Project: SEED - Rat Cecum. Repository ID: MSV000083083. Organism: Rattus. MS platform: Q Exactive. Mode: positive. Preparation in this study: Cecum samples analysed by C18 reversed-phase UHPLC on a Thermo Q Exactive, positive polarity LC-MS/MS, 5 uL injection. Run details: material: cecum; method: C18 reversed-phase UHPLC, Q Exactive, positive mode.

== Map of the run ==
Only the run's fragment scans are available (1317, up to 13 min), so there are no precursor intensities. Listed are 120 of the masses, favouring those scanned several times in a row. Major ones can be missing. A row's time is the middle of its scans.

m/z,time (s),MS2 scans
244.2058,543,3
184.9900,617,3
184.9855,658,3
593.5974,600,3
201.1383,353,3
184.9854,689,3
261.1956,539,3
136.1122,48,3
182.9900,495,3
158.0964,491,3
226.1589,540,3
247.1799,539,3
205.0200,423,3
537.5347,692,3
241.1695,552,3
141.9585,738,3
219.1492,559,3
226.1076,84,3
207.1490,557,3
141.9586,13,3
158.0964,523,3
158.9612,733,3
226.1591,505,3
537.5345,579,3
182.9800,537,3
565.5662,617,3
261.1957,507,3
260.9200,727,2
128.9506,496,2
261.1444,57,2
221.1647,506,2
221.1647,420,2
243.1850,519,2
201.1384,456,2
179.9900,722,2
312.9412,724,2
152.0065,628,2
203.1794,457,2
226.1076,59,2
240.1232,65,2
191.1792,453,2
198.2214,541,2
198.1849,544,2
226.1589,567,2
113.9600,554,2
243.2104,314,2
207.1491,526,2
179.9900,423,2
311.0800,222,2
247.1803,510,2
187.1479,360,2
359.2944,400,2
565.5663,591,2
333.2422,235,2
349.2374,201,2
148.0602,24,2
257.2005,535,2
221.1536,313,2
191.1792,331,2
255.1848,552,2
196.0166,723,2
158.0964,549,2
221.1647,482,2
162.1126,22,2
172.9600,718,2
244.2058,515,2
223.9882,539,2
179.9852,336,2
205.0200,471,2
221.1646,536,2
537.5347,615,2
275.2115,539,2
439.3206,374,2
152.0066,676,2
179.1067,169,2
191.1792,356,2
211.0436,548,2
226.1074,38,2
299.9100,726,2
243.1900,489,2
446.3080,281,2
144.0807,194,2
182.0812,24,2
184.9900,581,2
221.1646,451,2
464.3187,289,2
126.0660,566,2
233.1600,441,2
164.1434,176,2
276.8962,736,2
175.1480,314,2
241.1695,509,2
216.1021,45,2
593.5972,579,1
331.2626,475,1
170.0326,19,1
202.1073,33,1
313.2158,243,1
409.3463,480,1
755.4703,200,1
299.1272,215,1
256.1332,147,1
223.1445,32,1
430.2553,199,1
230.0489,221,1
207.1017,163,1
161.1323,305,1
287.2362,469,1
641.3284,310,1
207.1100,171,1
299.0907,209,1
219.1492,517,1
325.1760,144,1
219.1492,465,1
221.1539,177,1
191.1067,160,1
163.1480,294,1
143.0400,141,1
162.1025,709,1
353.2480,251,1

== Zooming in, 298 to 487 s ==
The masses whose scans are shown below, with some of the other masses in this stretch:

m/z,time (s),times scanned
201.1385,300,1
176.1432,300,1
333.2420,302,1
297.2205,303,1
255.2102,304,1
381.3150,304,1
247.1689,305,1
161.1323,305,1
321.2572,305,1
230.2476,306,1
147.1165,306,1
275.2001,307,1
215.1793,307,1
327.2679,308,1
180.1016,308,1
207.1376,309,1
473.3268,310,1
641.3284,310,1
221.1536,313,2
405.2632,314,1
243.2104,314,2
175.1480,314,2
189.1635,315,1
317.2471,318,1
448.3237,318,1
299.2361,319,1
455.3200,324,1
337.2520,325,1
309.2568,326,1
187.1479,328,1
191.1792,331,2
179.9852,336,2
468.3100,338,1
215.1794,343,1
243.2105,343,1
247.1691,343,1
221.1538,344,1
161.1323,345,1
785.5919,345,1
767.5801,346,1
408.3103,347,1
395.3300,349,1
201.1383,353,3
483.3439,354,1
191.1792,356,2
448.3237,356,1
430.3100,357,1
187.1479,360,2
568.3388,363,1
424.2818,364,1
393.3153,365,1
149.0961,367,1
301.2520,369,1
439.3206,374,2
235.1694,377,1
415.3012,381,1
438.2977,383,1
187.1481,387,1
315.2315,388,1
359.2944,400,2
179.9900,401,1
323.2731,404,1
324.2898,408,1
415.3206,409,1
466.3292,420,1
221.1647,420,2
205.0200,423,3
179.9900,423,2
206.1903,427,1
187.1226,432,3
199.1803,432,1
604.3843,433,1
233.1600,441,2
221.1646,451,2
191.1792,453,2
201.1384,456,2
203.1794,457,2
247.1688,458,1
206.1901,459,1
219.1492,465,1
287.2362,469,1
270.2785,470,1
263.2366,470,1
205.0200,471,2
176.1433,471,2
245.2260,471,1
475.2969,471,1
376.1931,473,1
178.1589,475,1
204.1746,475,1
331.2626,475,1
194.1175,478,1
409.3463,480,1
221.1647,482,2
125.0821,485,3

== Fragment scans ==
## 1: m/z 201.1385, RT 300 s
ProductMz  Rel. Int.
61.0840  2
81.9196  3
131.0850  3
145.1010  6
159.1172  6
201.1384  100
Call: Ion C13H17N2+, likely [M+H]+ of C13H16N2; structure open. Estimated probability 0.92.
Chance of each structure for C13H16N2 [M+H]+:
- tetrahydrozoline, c1ccc2c(c1)CCCC2C1=NCCN1, p=0.44
- Cc1ccc2c(c1)CCC2C1=NCCN1, p=0.03
- none of these, p=0.53
Assigned peaks:
- 131.0850 C10H11+ (loss of C3H6N2)
- 145.1010 C11H13+ (loss of C2H4N2)
- 159.1172 C12H15+ (loss of CH2N2)
- 201.1384 precursor

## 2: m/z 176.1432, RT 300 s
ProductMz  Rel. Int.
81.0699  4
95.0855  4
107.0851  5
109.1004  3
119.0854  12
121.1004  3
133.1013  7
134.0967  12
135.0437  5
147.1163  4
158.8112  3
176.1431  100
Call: Composition C12H18N+; not identified further. Estimated probability 0.99.
Assigned peaks:
- 81.0699 C6H9+ (loss of C6H9N)
- 95.0855 C7H11+ (loss of C5H7N)
- 107.0851 C8H11+ (loss of C4H7N)
- 109.1004 C8H13+ (loss of C4H5N)
- 119.0854 C9H11+ (loss of C3H7N)
- 121.1004 C9H13+ (loss of C3H5N)
- 133.1013 C10H13+ (loss of C2H5N)
- 134.0967 C9H12N+ (loss of C3H6)
- 147.1163 C11H15+ (loss of CH3N)
- 176.1431 precursor

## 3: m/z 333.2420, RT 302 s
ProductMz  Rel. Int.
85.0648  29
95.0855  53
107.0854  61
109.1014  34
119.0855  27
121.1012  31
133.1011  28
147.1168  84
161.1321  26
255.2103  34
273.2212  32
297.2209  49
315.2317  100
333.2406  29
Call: Ion C21H33O3+, likely [M+H]+ of C21H32O3; structure open. Estimated probability 0.87.
Chance of each structure for C21H32O3 [M+H]+:
- Alfaxalone, CC(=O)C1CCC2C3CCC4CC(O)CCC4(C)C3C(=O)CC12C, p=0.24
- CC(=O)C1CCC2C3CCC4CCC(O)CC4(C)C3C(=O)CC12C, p=0.06
- CC(=O)C1CCC2C3CCC4CCCC(O)C4(C)C3C(=O)CC12C, p=0.05
- CC(=O)C1CCC2C3CCC4CC(O)C(=O)CC4(C)C3CCC12C, p=0.05
- CC(=O)C1CCC2(C)C(CCC3C4CCC(=O)OC4(C)CCC32)C1 (in silico), p=0.03
- none of these, p=0.57
Assigned peaks:
- 85.0648 C5H9O+
- 95.0855 C7H11+
- 107.0854 C8H11+
- 109.1014 C8H13+
- 119.0855 C9H11+
- 121.1012 C9H13+
- 133.1011 C10H13+
- 147.1168 C11H15+
- 161.1321 C12H17+
- 255.2103 C19H27+ (loss of C2H6O3)
- 273.2212 C19H29O+ (loss of C2H4O2)
- 297.2209 C21H29O+ (loss of 2 H2O)
- 315.2317 C21H31O2+ (loss of H2O)
- 333.2406 precursor

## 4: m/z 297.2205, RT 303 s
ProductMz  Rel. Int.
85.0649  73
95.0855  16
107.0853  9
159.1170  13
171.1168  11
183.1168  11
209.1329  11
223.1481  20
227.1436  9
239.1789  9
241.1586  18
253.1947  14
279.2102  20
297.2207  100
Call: Elutes with scan 3, and the two masses fit one molecule, C21H32O3, as [M+H]+ there and [M+H-2H2O]+ here. The ion is then C21H29O+.
Assigned peaks:
- 85.0649 C5H9O+
- 95.0855 C7H11+
- 107.0853 C8H11+
- 159.1170 C12H15+
- 171.1168 C13H15+
- 183.1168 C14H15+
- 209.1329 C16H17+ (loss of C5H12O)
- 223.1481 C17H19+ (loss of C4H10O)
- 227.1436 C16H19O+ (loss of C5H10)
- 239.1789 C18H23+ (loss of C3H6O)
- 241.1586 C17H21O+ (loss of C4H8)
- 253.1947 C19H25+ (loss of C2H4O)
- 279.2102 C21H27+ (loss of H2O)
- 297.2207 precursor

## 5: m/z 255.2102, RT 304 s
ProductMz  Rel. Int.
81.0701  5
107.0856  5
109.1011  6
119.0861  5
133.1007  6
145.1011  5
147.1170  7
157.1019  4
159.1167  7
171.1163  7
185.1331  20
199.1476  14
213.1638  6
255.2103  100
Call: Composition C19H27+; not identified further. Estimated probability 0.99.
Assigned peaks:
- 81.0701 C6H9+
- 107.0856 C8H11+
- 109.1011 C8H13+
- 119.0861 C9H11+
- 133.1007 C10H13+
- 145.1011 C11H13+
- 147.1170 C11H15+
- 157.1019 C12H13+ (loss of C7H14)
- 159.1167 C12H15+ (loss of C7H12)
- 171.1163 C13H15+ (loss of C6H12)
- 185.1331 C14H17+ (loss of C5H10)
- 199.1476 C15H19+ (loss of C4H8)
- 213.1638 C16H21+ (loss of C3H6)
- 255.2103 precursor

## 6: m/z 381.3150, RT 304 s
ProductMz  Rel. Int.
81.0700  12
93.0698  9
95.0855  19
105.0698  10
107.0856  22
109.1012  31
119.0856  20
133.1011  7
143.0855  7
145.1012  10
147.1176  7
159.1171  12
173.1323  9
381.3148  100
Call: Composition C27H41O+; not identified further. Estimated probability 1.00.
Chance of each structure:
- Secalciferol, C=C1CCC(O)CC1=CC=C1CCCC2(C)C1CCC2C(C)CCC(O)C(C)(C)O as [M+H-2H2O]+, p=0.07
- C=C(C)C=CC=C(C)C1=CCC2C3CCC4CC(O)CCC4(C)C3CCC12C as [M+H]+, p=0.06
- none of these, p=0.87
Assigned peaks:
- 81.0700 C6H9+
- 93.0698 C7H9+
- 95.0855 C7H11+
- 105.0698 C8H9+
- 107.0856 C8H11+
- 109.1012 C8H13+
- 119.0856 C9H11+
- 133.1011 C10H13+
- 143.0855 C11H11+
- 145.1012 C11H13+
- 147.1176 C11H15+
- 159.1171 C12H15+
- 173.1323 C13H17+
- 381.3148 precursor

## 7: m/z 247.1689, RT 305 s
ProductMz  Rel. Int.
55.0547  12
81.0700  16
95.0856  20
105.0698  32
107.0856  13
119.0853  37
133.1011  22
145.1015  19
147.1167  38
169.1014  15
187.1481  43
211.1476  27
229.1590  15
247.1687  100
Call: Composition C16H23O2+; not identified further. Estimated probability 1.00.
Assigned peaks:
- 55.0547 C4H7+
- 81.0700 C6H9+
- 95.0856 C7H11+
- 105.0698 C8H9+
- 107.0856 C8H11+
- 119.0853 C9H11+
- 133.1011 C10H13+
- 145.1015 C11H13+
- 147.1167 C11H15+
- 169.1014 C13H13+
- 187.1481 C14H19+ (loss of C2H4O2)
- 211.1476 C16H19+ (loss of 2 H2O)
- 229.1590 C16H21O+ (loss of H2O)
- 247.1687 precursor

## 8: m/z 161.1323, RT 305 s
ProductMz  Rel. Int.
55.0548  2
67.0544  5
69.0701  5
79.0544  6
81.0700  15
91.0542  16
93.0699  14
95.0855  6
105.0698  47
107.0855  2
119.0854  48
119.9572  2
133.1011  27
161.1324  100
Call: Composition C12H17+; not identified further. Estimated probability 0.99.
Assigned peaks:
- 67.0544 C5H7+ (loss of C7H10)
- 69.0701 C5H9+ (loss of C7H8)
- 79.0544 C6H7+ (loss of C6H10)
- 81.0700 C6H9+ (loss of C6H8)
- 91.0542 C7H7+ (loss of C5H10)
- 93.0699 C7H9+ (loss of C5H8)
- 95.0855 C7H11+ (loss of C5H6)
- 105.0698 C8H9+ (loss of C4H8)
- 107.0855 C8H11+ (loss of C4H6)
- 119.0854 C9H11+ (loss of C3H6)
- 133.1011 C10H13+ (loss of C2H4)
- 161.1324 precursor

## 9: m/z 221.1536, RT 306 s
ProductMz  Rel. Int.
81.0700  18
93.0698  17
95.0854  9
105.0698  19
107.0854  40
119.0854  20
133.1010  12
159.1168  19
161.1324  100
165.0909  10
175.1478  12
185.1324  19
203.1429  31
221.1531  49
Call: Composition C14H21O2+; not identified further. Estimated probability 1.00.
Assigned peaks:
- 81.0700 C6H9+
- 93.0698 C7H9+
- 95.0854 C7H11+
- 105.0698 C8H9+
- 107.0854 C8H11+
- 119.0854 C9H11+
- 133.1010 C10H13+ (loss of C4H8O2)
- 159.1168 C12H15+ (loss of C2H6O2)
- 161.1324 C12H17+ (loss of C2H4O2)
- 165.0909 C10H13O2+ (loss of C4H8)
- 175.1478 C13H19+ (loss of CH2O2)
- 185.1324 C14H17+ (loss of 2 H2O)
- 203.1429 C14H19O+ (loss of H2O)
- 221.1531 precursor

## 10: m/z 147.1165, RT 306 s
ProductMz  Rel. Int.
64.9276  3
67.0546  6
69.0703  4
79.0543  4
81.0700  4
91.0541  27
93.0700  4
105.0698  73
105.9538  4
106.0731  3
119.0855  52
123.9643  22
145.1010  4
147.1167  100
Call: Composition C11H15+; not identified further. Estimated probability 1.00.
Assigned peaks:
- 67.0546 C5H7+ (loss of C6H8)
- 69.0703 C5H9+ (loss of C6H6)
- 79.0543 C6H7+ (loss of C5H8)
- 81.0700 C6H9+ (loss of C5H6)
- 91.0541 C7H7+ (loss of C4H8)
- 93.0700 C7H9+ (loss of C4H6)
- 105.0698 C8H9+ (loss of C3H6)
- 119.0855 C9H11+ (loss of C2H4)
- 147.1167 precursor

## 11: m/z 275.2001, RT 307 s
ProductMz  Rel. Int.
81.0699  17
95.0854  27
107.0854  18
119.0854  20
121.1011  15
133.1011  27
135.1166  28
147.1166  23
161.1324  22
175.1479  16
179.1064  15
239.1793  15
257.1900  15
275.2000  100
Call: Composition C18H27O2+; not identified further. Estimated probability 1.00.
Assigned peaks:
- 81.0699 C6H9+
- 95.0854 C7H11+
- 107.0854 C8H11+
- 119.0854 C9H11+
- 121.1011 C9H13+
- 133.1011 C10H13+
- 135.1166 C10H15+
- 147.1166 C11H15+
- 161.1324 C12H17+
- 175.1479 C13H19+
- 179.1064 C11H15O2+ (loss of C7H12)
- 239.1793 C18H23+ (loss of 2 H2O)
- 257.1900 C18H25O+ (loss of H2O)
- 275.2000 precursor

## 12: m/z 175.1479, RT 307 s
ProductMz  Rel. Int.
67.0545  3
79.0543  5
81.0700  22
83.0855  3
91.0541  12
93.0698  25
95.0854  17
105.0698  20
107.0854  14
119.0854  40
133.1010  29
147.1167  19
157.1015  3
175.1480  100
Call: Composition C13H19+; not identified further. Estimated probability 1.00.
Assigned peaks:
- 67.0545 C5H7+
- 79.0543 C6H7+ (loss of C7H12)
- 81.0700 C6H9+ (loss of C7H10)
- 83.0855 C6H11+ (loss of C7H8)
- 91.0541 C7H7+ (loss of C6H12)
- 93.0698 C7H9+ (loss of C6H10)
- 95.0854 C7H11+ (loss of C6H8)
- 105.0698 C8H9+ (loss of C5H10)
- 107.0854 C8H11+ (loss of C5H8)
- 119.0854 C9H11+ (loss of C4H8)
- 133.1010 C10H13+ (loss of C3H6)
- 147.1167 C11H15+ (loss of C2H4)
- 175.1480 precursor

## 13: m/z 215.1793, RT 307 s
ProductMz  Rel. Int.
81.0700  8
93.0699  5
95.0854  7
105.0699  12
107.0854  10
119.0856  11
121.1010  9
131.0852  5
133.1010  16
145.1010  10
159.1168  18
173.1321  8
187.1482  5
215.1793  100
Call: Composition C16H23+; not identified further. Estimated probability 1.00.
Assigned peaks:
- 81.0700 C6H9+
- 93.0699 C7H9+
- 95.0854 C7H11+
- 105.0699 C8H9+
- 107.0854 C8H11+
- 119.0856 C9H11+ (loss of C7H12)
- 121.1010 C9H13+ (loss of C7H10)
- 131.0852 C10H11+ (loss of C6H12)
- 133.1010 C10H13+ (loss of C6H10)
- 145.1010 C11H13+ (loss of C5H10)
- 159.1168 C12H15+ (loss of C4H8)
- 173.1321 C13H17+ (loss of C3H6)
- 187.1482 C14H19+ (loss of C2H4)
- 215.1793 precursor

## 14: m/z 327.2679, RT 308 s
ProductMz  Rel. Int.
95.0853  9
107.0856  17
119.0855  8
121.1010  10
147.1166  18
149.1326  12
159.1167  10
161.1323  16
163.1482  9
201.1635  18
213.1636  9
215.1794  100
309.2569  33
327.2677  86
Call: Composition C23H35O+; not identified further. Estimated probability 1.00.
Chance of each structure for C23H34O [M+H]+:
- C=C1C=CCC23CCC4C(CCC5CC(O)CCC54C)C2CCC13, p=0.07
- C#CC(C)C1CCC2C3CC=C4CC(O)CCC4(C)C3CCC12C, p=0.06
- CC1CC(O)CC2CCC3=C4CCC5CCCCC5C4=CCC3C12, p=0.03
- none of these, p=0.84
Assigned peaks:
- 95.0853 C7H11+
- 107.0856 C8H11+
- 119.0855 C9H11+
- 121.1010 C9H13+
- 147.1166 C11H15+
- 149.1326 C11H17+
- 159.1167 C12H15+
- 161.1323 C12H17+
- 163.1482 C12H19+
- 201.1635 C15H21+
- 213.1636 C16H21+
- 215.1794 C16H23+
- 309.2569 C23H33+ (loss of H2O)
- 327.2677 precursor

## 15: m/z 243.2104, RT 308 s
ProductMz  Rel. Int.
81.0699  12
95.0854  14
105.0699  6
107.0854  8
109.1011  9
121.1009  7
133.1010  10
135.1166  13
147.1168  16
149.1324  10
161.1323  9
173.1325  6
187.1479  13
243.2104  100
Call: Composition C18H27+; not identified further. Estimated probability 1.00.
Assigned peaks:
- 81.0699 C6H9+
- 95.0854 C7H11+
- 105.0699 C8H9+
- 107.0854 C8H11+
- 109.1011 C8H13+
- 121.1009 C9H13+
- 133.1010 C10H13+
- 135.1166 C10H15+
- 147.1168 C11H15+ (loss of C7H12)
- 149.1324 C11H17+ (loss of C7H10)
- 161.1323 C12H17+ (loss of C6H10)
- 173.1325 C13H17+ (loss of C5H10)
- 187.1479 C14H19+ (loss of C4H8)
- 243.2104 precursor

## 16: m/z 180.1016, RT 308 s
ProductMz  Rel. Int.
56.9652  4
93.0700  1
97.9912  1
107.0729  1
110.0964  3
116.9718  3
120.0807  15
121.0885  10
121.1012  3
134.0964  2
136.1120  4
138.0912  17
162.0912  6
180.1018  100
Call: Composition C10H14NO2+; not identified further. Estimated probability 0.99.
Assigned peaks:
- 93.0700 C7H9+ (loss of C3H5NO2)
- 110.0964 C7H12N+ (loss of C3H2O2)
- 120.0807 C8H10N+ (loss of C2H4O2)
- 121.0885 C8H11N+•
- 121.1012 C9H13+ (loss of CHNO2)
- 134.0964 C9H12N+ (loss of CH2O2)
- 136.1120 C9H14N+ (loss of CO2)
- 138.0912 C8H12NO+ (loss of C2H2O)
- 162.0912 C10H12NO+ (loss of H2O)
- 180.1018 precursor

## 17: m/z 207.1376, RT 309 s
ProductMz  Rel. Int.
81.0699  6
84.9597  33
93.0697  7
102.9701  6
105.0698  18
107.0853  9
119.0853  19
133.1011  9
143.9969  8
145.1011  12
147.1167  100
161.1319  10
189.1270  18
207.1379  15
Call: Composition C13H19O2+; not identified further. Estimated probability 1.00.
Assigned peaks:
- 81.0699 C6H9+
- 93.0697 C7H9+
- 105.0698 C8H9+
- 107.0853 C8H11+
- 119.0853 C9H11+ (loss of C4H8O2)
- 133.1011 C10H13+ (loss of C3H6O2)
- 145.1011 C11H13+ (loss of C2H6O2)
- 147.1167 C11H15+ (loss of C2H4O2)
- 161.1319 C12H17+ (loss of CH2O2)
- 189.1270 C13H17O+ (loss of H2O)
- 207.1379 precursor

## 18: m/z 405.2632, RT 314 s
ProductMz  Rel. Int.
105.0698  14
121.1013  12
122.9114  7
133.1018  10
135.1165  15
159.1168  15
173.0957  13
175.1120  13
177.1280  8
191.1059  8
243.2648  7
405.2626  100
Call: Composition C24H37O5+; not identified further. Estimated probability 0.97.
Chance of each structure for C24H36O5 [M+H]+:
- 2beta,3beta-Dihydroxy-6-oxo-5alpha-chol-7-en-24-oic acid, CC(CCC(=O)O)C1CCC2C3=CC(=O)C4CC(O)C(O)CC4(C)C3CCC21C, p=0.24
- 6,7-diketolithocholic acid, CC(CCC(=O)O)C1CCC2C3C(=O)C(=O)C4CC(O)CCC4(C)C3CCC12C, p=0.09
- CC(CCC(=O)O)C1CCC2C3CCC4=CC(=O)C(O)(O)CC4(C)C3CCC12C, p=0.03
- none of these, p=0.64
Assigned peaks:
- 105.0698 C8H9+
- 121.1013 C9H13+
- 133.1018 C10H13+
- 135.1165 C10H15+
- 159.1168 C12H15+
- 173.0957 C12H13O+
- 175.1120 C12H15O+
- 177.1280 C12H17O+
- 191.1059 C12H15O2+
- 405.2626 precursor

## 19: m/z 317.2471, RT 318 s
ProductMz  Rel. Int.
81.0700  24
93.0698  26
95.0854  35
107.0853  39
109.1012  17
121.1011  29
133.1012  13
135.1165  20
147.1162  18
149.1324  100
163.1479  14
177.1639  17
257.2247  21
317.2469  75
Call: Composition C21H33O2+; not identified further. Estimated probability 1.00.
Assigned peaks:
- 81.0700 C6H9+
- 93.0698 C7H9+
- 95.0854 C7H11+
- 107.0853 C8H11+
- 109.1012 C8H13+
- 121.1011 C9H13+
- 133.1012 C10H13+
- 135.1165 C10H15+
- 147.1162 C11H15+
- 149.1324 C11H17+
- 163.1479 C12H19+
- 177.1639 C13H21+
- 317.2469 precursor

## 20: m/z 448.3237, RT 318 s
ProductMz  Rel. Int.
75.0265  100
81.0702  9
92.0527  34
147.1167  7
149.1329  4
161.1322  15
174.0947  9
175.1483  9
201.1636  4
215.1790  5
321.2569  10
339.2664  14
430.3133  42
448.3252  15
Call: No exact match. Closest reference: Met-CDCA, CSCCC(NC(=O)CCC(C)C1CCC2C3C(O)CC4CC(O)CCC4(C)C3CCC12C)C(=O)O ([M+H-H2O]+ 506.3299), shifted by -58.0055 (-C2H2O2). That gives C27H46NO2S+. Treat the relationship as a lead only.
Assigned peaks:
- 75.0265 C3H7S+
- 81.0702 C6H9+
- 92.0527 C3H10NS+
- 147.1167 C11H15+
- 149.1329 C11H17+
- 161.1322 C12H17+
- 174.0947 C8H16NOS+
- 175.1483 C13H19+
- 201.1636 C15H21+
- 215.1790 C16H23+
- 321.2569 C24H33+
- 430.3133 C27H44NOS+ (loss of H2O)
- 448.3252 precursor

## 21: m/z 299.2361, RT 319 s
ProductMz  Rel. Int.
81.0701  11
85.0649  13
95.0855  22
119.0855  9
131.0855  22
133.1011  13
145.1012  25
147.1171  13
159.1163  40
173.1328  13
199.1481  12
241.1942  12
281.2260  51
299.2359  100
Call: Composition C21H31O+; not identified further. Estimated probability 1.00.
Assigned peaks:
- 81.0701 C6H9+
- 85.0649 C5H9O+
- 95.0855 C7H11+
- 119.0855 C9H11+
- 131.0855 C10H11+
- 133.1011 C10H13+
- 145.1012 C11H13+
- 147.1171 C11H15+
- 159.1163 C12H15+
- 173.1328 C13H17+
- 199.1481 C15H19+
- 241.1942 C18H25+ (loss of C3H6O)
- 281.2260 C21H29+ (loss of H2O)
- 299.2359 precursor

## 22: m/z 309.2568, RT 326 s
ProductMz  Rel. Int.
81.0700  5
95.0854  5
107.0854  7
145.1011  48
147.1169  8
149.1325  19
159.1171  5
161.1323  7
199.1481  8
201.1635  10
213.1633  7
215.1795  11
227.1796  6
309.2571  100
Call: Composition C23H33+; not identified further. May be an in-source fragment. Estimated probability 0.96.
Assigned peaks:
- 81.0700 C6H9+
- 95.0854 C7H11+
- 107.0854 C8H11+
- 145.1011 C11H13+
- 147.1169 C11H15+
- 149.1325 C11H17+
- 159.1171 C12H15+
- 161.1323 C12H17+
- 199.1481 C15H19+
- 201.1635 C15H21+
- 213.1633 C16H21+ (loss of C7H12)
- 215.1795 C16H23+ (loss of C7H10)
- 227.1796 C17H23+ (loss of C6H10)
- 309.2571 precursor

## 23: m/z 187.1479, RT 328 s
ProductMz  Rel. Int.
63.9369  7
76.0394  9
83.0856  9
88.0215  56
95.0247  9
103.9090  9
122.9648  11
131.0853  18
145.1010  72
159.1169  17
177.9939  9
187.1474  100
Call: Composition C14H19+; not identified further. Estimated probability 1.00.
Assigned peaks:
- 83.0856 C6H11+
- 131.0853 C10H11+ (loss of C4H8)
- 145.1010 C11H13+ (loss of C3H6)
- 159.1169 C12H15+ (loss of C2H4)
- 187.1474 precursor

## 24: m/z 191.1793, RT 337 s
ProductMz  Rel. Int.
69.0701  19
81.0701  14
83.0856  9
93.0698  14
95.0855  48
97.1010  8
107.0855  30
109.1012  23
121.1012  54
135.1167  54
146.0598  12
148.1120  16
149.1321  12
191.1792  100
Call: Composition C14H23+; not identified further. Estimated probability 1.00.
Assigned peaks:
- 69.0701 C5H9+
- 81.0701 C6H9+
- 83.0856 C6H11+
- 93.0698 C7H9+ (loss of C7H14)
- 95.0855 C7H11+ (loss of C7H12)
- 97.1010 C7H13+ (loss of C7H10)
- 107.0855 C8H11+ (loss of C6H12)
- 109.1012 C8H13+ (loss of C6H10)
- 121.1012 C9H13+ (loss of C5H10)
- 135.1167 C10H15+ (loss of C4H8)
- 149.1321 C11H17+ (loss of C3H6)
- 191.1792 precursor

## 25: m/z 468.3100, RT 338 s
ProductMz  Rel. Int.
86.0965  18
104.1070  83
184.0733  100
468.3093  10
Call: Fragments are those of a lysophosphatidylcholine. Mass fits LPC 14:0, C22H46NO7P, as [M+H]+.
Assigned peaks:
- 86.0965 C5H12N+
- 104.1070 C5H14NO+
- 184.0733 C5H15NO4P+
- 468.3093 precursor

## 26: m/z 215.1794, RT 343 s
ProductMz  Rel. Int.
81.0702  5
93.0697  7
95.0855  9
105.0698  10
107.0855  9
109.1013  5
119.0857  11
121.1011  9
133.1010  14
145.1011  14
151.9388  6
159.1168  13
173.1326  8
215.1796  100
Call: Composition C16H23+; not identified further. Estimated probability 1.00.
Assigned peaks:
- 81.0702 C6H9+
- 93.0697 C7H9+
- 95.0855 C7H11+
- 105.0698 C8H9+
- 107.0855 C8H11+
- 109.1013 C8H13+
- 119.0857 C9H11+ (loss of C7H12)
- 121.1011 C9H13+ (loss of C7H10)
- 133.1010 C10H13+ (loss of C6H10)
- 145.1011 C11H13+ (loss of C5H10)
- 159.1168 C12H15+ (loss of C4H8)
- 173.1326 C13H17+ (loss of C3H6)
- 215.1796 precursor

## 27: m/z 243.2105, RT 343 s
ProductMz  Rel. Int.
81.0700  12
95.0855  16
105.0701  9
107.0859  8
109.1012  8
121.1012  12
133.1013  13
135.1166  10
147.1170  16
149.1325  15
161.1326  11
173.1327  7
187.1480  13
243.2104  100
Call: Composition C18H27+; not identified further. Estimated probability 1.00.
Assigned peaks:
- 81.0700 C6H9+
- 95.0855 C7H11+
- 105.0701 C8H9+
- 107.0859 C8H11+
- 109.1012 C8H13+
- 121.1012 C9H13+
- 133.1013 C10H13+
- 135.1166 C10H15+
- 147.1170 C11H15+ (loss of C7H12)
- 149.1325 C11H17+ (loss of C7H10)
- 161.1326 C12H17+ (loss of C6H10)
- 173.1327 C13H17+ (loss of C5H10)
- 187.1480 C14H19+ (loss of C4H8)
- 243.2104 precursor

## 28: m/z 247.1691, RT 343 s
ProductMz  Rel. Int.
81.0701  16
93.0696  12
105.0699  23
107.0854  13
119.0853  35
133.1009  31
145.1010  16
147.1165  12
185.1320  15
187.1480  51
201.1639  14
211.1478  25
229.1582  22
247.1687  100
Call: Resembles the [M+H-H2O]+ spectrum of 7-methylidene-10-oxo-4-propan-2-ylundec-5-enoic acid (C=C(C=CC(CCC(=O)O)C(C)C)CCC(C)=O, m/z 235.1693); the precursor differs by +C. That gives C16H23O2+. Treat the relationship as a lead only.
Assigned peaks:
- 81.0701 C6H9+
- 93.0696 C7H9+
- 105.0699 C8H9+
- 107.0854 C8H11+
- 119.0853 C9H11+
- 133.1009 C10H13+
- 145.1010 C11H13+
- 147.1165 C11H15+
- 185.1320 C14H17+ (loss of C2H6O2)
- 187.1480 C14H19+ (loss of C2H4O2)
- 211.1478 C16H19+ (loss of 2 H2O)
- 229.1582 C16H21O+ (loss of H2O)
- 247.1687 precursor

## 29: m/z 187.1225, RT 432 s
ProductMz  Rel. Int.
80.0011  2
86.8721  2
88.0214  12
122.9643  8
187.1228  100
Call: Ion formula probably C12H15N2+. This scan alone may not settle the call.

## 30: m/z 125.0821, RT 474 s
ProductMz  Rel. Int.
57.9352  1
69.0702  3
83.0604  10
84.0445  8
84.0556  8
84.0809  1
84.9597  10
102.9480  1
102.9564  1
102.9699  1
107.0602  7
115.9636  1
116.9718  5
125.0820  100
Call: Ion formula probably C5H9N4+.

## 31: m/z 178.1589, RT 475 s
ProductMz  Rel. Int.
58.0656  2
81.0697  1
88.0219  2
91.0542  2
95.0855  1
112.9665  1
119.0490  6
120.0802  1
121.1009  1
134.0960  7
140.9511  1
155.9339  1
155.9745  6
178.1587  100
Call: Ion formula probably C12H20N+.

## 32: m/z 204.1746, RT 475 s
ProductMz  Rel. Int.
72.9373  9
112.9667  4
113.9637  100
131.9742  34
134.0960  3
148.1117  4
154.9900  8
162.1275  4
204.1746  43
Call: Ion formula probably C14H22N+. This ion alone may not settle the call. Some main peaks are unassigned, so the spectrum may be mixed.

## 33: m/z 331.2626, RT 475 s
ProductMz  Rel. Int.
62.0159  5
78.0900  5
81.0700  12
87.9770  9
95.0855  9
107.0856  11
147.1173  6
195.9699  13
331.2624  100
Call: Ion formula probably C22H35O2+. Estimated probability 0.78.
Chance of each structure for C22H34O2 [M+H]+:
- COC1CCC2(C)C(=CCC3C2CCC2(C)C(C(C)=O)CCC32)C1, p=0.11
- CC(=O)OC1(C)CCC2C3CCC4CC=CCC4(C)C3CCC21C, p=0.07
- CC12CCC(O)CC1CCC1C2CCC23CCC4OC4C2CCC13, p=0.04
- none of these, p=0.78
Assigned peaks:
- 81.0700 C6H9+
- 95.0855 C7H11+
- 107.0856 C8H11+
- 147.1173 C11H15+
- 331.2624 precursor

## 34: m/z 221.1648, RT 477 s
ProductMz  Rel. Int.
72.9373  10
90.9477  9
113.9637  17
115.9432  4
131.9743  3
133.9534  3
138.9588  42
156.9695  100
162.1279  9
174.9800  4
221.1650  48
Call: Likely inorganic or metal-containing ion. Estimated probability 0.80.

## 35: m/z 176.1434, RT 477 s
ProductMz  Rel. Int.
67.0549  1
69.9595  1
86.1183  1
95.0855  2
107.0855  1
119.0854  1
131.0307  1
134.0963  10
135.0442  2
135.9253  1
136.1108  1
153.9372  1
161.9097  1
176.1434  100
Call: Composition C12H18N+; not identified further. This scan alone may not settle the call. Estimated probability 0.97.
Assigned peaks:
- 67.0549 C5H7+
- 95.0855 C7H11+ (loss of C5H7N)
- 107.0855 C8H11+ (loss of C4H7N)
- 119.0854 C9H11+ (loss of C3H7N)
- 134.0963 C9H12N+ (loss of C3H6)
- 176.1434 precursor

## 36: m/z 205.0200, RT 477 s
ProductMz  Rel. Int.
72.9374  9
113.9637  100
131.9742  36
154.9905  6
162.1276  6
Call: Likely inorganic or metal-containing ion. Estimated probability 0.80.

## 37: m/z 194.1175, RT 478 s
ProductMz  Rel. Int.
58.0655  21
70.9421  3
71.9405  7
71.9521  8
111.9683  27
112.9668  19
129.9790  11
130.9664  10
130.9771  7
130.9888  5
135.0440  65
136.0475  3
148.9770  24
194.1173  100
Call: Ion C11H16NO2+, likely [M]+ of C11H16NO2; structure open.

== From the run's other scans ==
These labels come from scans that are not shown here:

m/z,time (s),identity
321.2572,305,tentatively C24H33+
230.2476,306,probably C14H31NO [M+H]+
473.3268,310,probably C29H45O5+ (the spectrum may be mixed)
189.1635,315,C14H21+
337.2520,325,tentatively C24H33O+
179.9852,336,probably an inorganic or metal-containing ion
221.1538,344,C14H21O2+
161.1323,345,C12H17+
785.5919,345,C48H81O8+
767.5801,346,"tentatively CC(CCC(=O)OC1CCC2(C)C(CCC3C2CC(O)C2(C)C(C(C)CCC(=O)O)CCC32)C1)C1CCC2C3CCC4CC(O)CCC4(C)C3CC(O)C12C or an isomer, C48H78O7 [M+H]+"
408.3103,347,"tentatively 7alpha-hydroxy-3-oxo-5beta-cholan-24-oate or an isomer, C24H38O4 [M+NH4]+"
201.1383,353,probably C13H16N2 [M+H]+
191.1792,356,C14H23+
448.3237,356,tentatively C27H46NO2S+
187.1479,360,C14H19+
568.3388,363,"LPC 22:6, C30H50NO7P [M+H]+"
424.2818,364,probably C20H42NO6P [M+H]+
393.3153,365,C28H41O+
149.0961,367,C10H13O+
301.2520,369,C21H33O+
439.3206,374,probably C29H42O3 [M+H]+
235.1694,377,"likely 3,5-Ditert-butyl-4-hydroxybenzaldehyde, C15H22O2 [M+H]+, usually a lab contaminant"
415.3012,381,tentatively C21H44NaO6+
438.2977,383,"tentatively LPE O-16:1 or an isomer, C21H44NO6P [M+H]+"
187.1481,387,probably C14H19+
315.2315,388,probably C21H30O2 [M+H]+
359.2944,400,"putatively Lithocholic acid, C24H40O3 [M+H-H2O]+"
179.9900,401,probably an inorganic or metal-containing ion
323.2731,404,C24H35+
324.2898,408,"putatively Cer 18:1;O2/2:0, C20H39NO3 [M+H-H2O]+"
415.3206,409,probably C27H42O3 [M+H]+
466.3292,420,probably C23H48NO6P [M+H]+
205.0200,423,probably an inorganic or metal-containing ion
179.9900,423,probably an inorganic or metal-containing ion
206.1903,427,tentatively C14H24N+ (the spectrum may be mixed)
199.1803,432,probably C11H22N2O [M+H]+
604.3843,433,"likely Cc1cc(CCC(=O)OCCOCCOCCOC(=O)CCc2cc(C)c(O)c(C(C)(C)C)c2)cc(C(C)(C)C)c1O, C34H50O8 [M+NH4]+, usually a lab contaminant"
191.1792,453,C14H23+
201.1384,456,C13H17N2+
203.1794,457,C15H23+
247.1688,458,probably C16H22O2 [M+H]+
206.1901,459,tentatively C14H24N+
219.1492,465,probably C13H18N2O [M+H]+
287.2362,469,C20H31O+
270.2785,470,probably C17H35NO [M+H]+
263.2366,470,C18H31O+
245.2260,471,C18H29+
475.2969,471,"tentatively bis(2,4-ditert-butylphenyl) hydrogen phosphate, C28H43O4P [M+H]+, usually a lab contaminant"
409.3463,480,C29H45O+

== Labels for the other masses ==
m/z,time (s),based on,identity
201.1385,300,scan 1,probably C13H16N2 [M+H]+
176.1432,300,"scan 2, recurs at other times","C12H18N+ (perhaps background, or a peak's tail)"
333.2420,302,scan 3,probably C21H32O3 [M+H]+
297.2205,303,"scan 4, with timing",probably [M+H-2H2O]+ of the molecule that gives 333.2420 (C21H32O3)
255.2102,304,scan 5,C19H27+
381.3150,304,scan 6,C27H41O+
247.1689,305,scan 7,C16H23O2+
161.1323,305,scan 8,C12H17+
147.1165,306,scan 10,C11H15+
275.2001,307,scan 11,C18H27O2+
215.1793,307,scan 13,C16H23+
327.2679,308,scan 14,C23H35O+
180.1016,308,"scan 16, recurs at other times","C10H14NO2+ (perhaps background, or a peak's tail)"
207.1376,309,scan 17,C13H19O2+
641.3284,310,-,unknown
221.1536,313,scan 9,C14H21O2+
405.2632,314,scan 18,C24H37O5+
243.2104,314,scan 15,C18H27+
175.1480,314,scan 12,C13H19+
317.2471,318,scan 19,C21H33O2+
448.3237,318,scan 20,C27H46NO2S+
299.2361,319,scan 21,C21H31O+
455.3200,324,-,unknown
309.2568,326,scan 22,probably C23H33+
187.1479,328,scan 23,C14H19+
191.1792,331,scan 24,C14H23+
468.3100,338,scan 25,"LPC 14:0, C22H46NO7P [M+H]+"
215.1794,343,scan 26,C16H23+
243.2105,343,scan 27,C18H27+
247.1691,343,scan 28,C16H23O2+
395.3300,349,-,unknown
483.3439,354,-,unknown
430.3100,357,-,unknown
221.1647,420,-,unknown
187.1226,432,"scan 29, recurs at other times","tentatively C12H15N2+ (perhaps background, or a peak's tail)"
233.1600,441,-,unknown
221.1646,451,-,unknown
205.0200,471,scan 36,probably an inorganic or metal-containing ion
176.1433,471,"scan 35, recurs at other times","probably C12H18N+ (perhaps background, or a peak's tail)"
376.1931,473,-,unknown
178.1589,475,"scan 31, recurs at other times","tentatively C12H20N+ (perhaps background, or a peak's tail)"
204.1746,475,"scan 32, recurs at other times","tentatively C14H22N+ (the spectrum may be mixed) (perhaps background, or a peak's tail)"
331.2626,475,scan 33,tentatively C22H35O2+
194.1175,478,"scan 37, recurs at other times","probably C11H16NO2 [M]+ (perhaps background, or a peak's tail)"
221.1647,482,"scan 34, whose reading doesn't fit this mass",unknown
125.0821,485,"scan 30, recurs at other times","tentatively C5H9N4+ (perhaps background, or a peak's tail)"

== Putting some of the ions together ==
- At 302 s, 2 masses probably come from one molecule, C21H32O3: 333.2420 [M+H]+ and 297.2205 [M+H-2H2O]+.